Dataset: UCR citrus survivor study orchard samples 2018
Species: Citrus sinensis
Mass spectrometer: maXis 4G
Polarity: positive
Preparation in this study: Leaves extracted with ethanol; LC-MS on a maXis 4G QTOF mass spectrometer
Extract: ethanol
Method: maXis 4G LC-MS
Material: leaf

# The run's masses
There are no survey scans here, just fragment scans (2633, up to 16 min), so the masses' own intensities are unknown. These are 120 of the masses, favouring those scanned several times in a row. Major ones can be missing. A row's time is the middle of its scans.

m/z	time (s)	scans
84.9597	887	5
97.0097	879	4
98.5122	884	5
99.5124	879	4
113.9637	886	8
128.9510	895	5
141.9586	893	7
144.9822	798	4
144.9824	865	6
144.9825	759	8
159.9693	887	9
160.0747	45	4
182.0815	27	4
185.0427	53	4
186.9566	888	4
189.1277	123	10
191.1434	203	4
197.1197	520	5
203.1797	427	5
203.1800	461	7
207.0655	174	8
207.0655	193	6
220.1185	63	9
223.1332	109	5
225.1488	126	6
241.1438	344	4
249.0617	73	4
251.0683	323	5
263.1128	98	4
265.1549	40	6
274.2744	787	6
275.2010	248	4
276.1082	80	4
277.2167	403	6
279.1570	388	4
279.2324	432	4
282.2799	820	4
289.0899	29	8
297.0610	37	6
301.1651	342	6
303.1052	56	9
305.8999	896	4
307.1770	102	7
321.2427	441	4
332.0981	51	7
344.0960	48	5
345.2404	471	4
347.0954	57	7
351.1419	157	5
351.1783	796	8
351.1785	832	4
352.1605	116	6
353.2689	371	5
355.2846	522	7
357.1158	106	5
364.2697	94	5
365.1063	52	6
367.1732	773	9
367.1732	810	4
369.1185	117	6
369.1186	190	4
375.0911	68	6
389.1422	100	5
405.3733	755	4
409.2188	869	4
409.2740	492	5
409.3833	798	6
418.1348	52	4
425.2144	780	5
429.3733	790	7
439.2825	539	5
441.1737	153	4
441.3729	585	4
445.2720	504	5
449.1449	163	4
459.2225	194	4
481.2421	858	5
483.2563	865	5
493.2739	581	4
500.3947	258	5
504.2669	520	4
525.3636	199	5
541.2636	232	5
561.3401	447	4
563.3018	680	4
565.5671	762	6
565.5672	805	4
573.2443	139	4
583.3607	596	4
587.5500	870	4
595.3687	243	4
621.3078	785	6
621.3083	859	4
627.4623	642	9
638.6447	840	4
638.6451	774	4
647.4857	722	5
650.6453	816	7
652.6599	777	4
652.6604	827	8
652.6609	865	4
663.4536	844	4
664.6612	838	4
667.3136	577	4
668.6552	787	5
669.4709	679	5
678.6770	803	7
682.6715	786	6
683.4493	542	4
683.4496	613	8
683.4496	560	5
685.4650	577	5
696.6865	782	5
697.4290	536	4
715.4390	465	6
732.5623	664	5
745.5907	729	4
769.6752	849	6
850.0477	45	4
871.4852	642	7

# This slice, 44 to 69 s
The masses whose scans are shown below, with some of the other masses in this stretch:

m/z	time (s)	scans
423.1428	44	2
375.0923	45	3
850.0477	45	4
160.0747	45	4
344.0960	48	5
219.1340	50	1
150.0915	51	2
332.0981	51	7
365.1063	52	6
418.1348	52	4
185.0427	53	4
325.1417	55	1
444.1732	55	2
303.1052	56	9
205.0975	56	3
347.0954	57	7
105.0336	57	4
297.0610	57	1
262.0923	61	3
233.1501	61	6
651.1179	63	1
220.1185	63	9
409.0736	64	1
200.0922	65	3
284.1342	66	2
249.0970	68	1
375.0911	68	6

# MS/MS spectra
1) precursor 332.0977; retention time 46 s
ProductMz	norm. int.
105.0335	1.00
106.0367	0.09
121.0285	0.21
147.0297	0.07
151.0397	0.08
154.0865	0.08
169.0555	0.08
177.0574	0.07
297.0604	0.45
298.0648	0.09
Ion formula probably C13H18NO9+.
Assigned peaks: m/z 105.0335 C7H5O+; m/z 121.0285 C7H5O2+; m/z 147.0297 C5H7O5+ (C8H11NO4 lost); m/z 151.0397 C8H7O3+ (C5H11NO6 lost); m/z 154.0865 C8H12NO2+ (C5H6O7 lost); m/z 297.0604 C13H13O8+ (H2O + NH3 lost)

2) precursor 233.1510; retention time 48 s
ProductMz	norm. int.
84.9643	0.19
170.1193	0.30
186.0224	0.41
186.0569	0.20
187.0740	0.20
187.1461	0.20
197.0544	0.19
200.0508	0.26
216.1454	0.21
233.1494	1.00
Precursor loses CH2O2 to 187.1461. No formula scored well. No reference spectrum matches.

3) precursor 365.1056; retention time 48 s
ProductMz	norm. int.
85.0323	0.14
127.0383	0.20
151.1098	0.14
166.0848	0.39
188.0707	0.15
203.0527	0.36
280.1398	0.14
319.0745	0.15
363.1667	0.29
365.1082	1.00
Precursor loses C6H10O5 to 203.0527. No formula scored well. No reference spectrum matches.

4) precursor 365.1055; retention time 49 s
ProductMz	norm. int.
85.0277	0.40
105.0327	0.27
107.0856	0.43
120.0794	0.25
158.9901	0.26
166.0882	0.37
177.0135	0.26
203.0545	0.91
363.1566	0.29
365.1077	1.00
Fragments with one fitting formula: 107.0856 C8H11+. No formula scored well. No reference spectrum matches.

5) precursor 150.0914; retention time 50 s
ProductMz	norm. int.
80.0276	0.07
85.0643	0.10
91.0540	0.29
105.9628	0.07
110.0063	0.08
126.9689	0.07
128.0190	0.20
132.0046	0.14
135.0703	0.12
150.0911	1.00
C9H12NO+; most likely C9H11NO as [M+H]+. No structure assigned.

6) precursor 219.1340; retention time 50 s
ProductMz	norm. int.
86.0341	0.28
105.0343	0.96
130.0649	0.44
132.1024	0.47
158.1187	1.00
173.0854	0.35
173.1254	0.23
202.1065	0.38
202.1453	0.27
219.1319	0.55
Precursor loses NH3 to 202.1065. Fragments with one fitting formula: 132.1024 C6H14NO2+. No formula scored well. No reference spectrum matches.

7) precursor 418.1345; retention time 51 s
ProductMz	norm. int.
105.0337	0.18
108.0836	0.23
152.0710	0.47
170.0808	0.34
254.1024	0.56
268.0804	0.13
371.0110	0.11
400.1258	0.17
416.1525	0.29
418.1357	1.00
Ion formula probably C17H24NO11+.
Assigned peaks: m/z 105.0337 C7H5O+; m/z 152.0710 C8H10NO2+; m/z 170.0808 C8H12NO3+; m/z 254.1024 C12H16NO5+ (C5H8O6 lost); m/z 400.1258 C17H22NO10+ (H2O lost); m/z 418.1357 C17H24NO11+ (precursor)
Candidates for C17H23NO11 [M+H]+, with the chance of each: Cc1ncc(COC2OC(COC(=O)CC(=O)O)C(O)C(O)C2O)c(CO)c1O 0.38; not listed 0.62

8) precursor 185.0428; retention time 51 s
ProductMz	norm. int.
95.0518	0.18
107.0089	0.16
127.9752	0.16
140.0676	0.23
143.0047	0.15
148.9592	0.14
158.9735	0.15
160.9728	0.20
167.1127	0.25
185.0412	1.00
No formula scored well. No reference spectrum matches.

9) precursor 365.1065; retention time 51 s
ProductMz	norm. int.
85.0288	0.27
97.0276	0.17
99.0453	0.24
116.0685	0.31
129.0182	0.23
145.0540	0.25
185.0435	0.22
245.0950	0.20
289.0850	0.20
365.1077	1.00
Ion formula probably C12H22NaO11+. A better scan would help confirm this.

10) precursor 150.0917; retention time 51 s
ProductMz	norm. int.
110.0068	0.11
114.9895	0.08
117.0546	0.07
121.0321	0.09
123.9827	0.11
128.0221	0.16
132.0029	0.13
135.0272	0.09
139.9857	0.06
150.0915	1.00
The ion is C9H12NO+. A better scan would help confirm this.

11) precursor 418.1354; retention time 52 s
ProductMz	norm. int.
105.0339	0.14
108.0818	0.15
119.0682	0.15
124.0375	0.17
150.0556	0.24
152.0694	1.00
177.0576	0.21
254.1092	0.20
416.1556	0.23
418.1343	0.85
Ion formula probably C17H24NO11+. A better scan would help confirm this.

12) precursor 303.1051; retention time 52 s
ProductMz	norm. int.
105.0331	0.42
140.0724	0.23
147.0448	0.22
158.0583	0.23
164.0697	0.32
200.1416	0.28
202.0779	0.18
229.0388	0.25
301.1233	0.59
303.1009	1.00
No formula scored well. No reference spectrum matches.

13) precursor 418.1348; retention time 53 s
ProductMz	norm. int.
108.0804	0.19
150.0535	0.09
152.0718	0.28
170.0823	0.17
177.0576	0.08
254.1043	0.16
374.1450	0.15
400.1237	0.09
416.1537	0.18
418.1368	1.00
Ion formula probably C17H24NO11+. A better scan would help confirm this.

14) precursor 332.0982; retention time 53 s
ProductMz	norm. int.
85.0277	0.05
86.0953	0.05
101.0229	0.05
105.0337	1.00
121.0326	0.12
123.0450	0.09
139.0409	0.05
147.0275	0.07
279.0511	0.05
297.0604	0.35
Precursor loses H2O + NH3 to 297.0604. Fragments with one fitting formula: 101.0229 C4H5O3+. No formula scored well. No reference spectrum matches.

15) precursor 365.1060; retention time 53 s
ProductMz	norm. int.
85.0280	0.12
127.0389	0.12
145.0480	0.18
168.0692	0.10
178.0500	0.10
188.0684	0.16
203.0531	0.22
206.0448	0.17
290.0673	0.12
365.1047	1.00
Ion formula probably C12H22NaO11+. A better scan would help confirm this.

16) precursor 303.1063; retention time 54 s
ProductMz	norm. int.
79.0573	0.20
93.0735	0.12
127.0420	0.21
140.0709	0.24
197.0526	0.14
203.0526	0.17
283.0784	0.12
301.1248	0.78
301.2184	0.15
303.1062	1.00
Fragments with one fitting formula: 140.0709 C7H10NO2+. No formula scored well. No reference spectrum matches.

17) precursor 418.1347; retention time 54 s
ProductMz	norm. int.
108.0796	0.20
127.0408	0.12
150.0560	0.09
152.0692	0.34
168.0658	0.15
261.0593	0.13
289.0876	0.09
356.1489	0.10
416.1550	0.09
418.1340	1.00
Ion formula probably C17H24NO11+. A better scan would help confirm this.

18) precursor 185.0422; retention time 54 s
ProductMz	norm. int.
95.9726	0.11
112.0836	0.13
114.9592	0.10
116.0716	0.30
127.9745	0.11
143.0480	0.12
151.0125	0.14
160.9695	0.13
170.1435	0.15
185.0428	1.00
No formula scored well. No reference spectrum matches.

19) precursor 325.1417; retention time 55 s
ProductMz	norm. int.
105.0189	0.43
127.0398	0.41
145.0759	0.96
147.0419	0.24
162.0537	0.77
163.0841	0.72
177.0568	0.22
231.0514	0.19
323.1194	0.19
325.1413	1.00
Fragments with one fitting formula: 145.0759 C9H9N2+, 105.0189 C3H5O4+. No formula scored well. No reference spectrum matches.

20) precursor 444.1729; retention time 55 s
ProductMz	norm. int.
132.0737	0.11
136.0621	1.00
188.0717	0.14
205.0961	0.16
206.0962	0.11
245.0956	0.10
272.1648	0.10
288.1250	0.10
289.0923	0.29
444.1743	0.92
Fragments with one fitting formula: 136.0621 C5H6N5+. Often a marker: 136.0621 (protonated adenine); isomers are possible. No formula scored well. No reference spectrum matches.

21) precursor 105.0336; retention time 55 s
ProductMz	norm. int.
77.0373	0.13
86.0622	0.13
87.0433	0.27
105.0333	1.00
The ion is C7H5O+. A better scan would help confirm this.

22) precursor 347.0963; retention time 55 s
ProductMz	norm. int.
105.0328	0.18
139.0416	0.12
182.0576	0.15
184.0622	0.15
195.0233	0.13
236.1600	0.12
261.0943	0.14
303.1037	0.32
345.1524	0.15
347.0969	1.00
Ion formula probably C12H20NaO10+. A better scan would help confirm this.

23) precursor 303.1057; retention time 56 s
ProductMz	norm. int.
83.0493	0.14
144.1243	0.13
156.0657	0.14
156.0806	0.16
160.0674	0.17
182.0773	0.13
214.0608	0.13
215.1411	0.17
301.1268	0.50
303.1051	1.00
Fragments with one fitting formula: 156.0657 C7H10NO3+, 144.1243 C5H14N5+, 83.0493 C5H7O+. No formula scored well. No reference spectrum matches.

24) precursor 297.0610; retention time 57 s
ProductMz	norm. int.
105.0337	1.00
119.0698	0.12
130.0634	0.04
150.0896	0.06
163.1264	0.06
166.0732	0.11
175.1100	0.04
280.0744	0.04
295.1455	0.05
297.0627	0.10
C13H13O8+; most likely C13H12O8 as [M+H]+. No structure assigned. A better scan would help confirm this.
Assigned peaks: m/z 105.0337 C7H5O+ (C6H8O7 lost); m/z 297.0627 C13H13O8+ (precursor)

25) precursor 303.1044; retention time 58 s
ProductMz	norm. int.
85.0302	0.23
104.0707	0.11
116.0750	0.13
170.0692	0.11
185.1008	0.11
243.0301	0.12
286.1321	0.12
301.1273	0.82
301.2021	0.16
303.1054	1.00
No formula scored well. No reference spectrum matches.

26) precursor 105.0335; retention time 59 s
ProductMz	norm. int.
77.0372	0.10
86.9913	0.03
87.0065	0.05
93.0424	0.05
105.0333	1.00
The ion is C7H5O+. A better scan would help confirm this.

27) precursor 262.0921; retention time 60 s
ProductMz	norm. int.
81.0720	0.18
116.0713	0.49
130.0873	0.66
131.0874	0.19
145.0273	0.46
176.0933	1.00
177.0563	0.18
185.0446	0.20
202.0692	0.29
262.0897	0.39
Fragments with one fitting formula: 116.0713 C5H10NO2+. No formula scored well. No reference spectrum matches.

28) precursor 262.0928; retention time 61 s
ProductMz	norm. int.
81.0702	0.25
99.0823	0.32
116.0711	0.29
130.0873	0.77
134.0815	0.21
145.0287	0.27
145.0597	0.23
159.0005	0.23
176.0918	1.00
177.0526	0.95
Precursor loses C3H2O3 to 176.0918. Fragments with one fitting formula: 134.0815 C5H12NO3+, 116.0711 C5H10NO2+. No formula scored well. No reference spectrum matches.

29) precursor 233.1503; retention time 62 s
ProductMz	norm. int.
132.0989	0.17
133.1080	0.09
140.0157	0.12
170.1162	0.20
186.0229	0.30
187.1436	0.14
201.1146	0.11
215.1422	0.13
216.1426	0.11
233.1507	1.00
Ion formula probably C10H21N2O4+. A better scan would help confirm this.

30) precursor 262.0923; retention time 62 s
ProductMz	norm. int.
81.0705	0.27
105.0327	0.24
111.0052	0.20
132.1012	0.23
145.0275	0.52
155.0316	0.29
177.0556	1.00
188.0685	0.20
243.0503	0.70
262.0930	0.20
Fragments with one fitting formula: 81.0705 C6H9+. No formula scored well. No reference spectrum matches.

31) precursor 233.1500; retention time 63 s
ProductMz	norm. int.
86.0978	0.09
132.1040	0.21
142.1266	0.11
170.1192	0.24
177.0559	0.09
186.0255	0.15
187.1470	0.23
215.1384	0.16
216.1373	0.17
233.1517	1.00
Precursor loses H2O to 215.1384. No formula scored well. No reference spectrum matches.

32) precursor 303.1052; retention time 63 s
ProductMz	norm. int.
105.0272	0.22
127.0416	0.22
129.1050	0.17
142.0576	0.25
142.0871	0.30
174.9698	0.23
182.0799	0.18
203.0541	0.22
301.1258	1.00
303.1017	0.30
No formula scored well. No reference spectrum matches.

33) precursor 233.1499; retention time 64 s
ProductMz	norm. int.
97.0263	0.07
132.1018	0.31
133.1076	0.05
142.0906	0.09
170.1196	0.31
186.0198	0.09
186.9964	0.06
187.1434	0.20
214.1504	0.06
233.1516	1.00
Precursor loses CH2O2 to 187.1434. Fragments with one fitting formula: 132.1018 C6H14NO2+. No formula scored well. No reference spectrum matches.

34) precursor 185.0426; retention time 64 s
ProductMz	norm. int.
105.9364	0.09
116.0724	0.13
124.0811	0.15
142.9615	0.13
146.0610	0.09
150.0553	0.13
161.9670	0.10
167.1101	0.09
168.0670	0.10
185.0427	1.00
No formula scored well. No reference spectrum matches.

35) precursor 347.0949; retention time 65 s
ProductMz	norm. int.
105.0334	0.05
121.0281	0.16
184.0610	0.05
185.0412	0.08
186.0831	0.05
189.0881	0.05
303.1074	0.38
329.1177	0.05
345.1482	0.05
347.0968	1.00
Ion formula probably C12H20NaO10+.

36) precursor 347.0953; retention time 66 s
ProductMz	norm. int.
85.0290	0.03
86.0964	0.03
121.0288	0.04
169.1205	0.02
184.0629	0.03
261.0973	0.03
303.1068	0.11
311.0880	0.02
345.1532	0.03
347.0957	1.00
Fragments with one fitting formula: 86.0964 C5H12N+, 85.0290 C4H5O2+. Often a marker: 86.0964 (leucine or isoleucine immonium); isomers are possible. No formula scored well. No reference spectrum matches.

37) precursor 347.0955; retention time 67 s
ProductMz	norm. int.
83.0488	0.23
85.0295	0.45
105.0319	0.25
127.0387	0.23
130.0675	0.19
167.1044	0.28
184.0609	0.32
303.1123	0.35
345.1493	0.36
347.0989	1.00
No formula scored well. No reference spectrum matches.

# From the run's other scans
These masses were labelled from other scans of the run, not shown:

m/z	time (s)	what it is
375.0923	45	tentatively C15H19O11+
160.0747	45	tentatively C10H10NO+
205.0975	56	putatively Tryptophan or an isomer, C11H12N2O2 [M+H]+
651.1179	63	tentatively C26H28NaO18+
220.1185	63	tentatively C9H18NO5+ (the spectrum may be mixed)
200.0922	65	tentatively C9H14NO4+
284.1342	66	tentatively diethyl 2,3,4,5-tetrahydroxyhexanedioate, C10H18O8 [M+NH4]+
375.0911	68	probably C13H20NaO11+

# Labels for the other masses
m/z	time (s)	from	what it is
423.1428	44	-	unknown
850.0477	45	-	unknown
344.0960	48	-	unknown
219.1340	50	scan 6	unknown
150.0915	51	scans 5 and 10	probably C9H11NO [M+H]+
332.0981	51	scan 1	tentatively C13H18NO9+
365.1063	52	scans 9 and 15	tentatively C12H22NaO11+
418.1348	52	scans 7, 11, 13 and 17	tentatively C17H24NO11+
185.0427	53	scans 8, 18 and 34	unknown
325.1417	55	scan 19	unknown
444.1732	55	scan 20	unknown
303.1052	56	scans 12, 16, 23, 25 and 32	unknown
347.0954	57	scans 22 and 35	tentatively C12H20NaO10+
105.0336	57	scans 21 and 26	probably C7H5O+
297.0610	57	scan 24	probably C13H12O8 [M+H]+
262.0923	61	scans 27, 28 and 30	unknown
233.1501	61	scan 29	tentatively C10H21N2O4+
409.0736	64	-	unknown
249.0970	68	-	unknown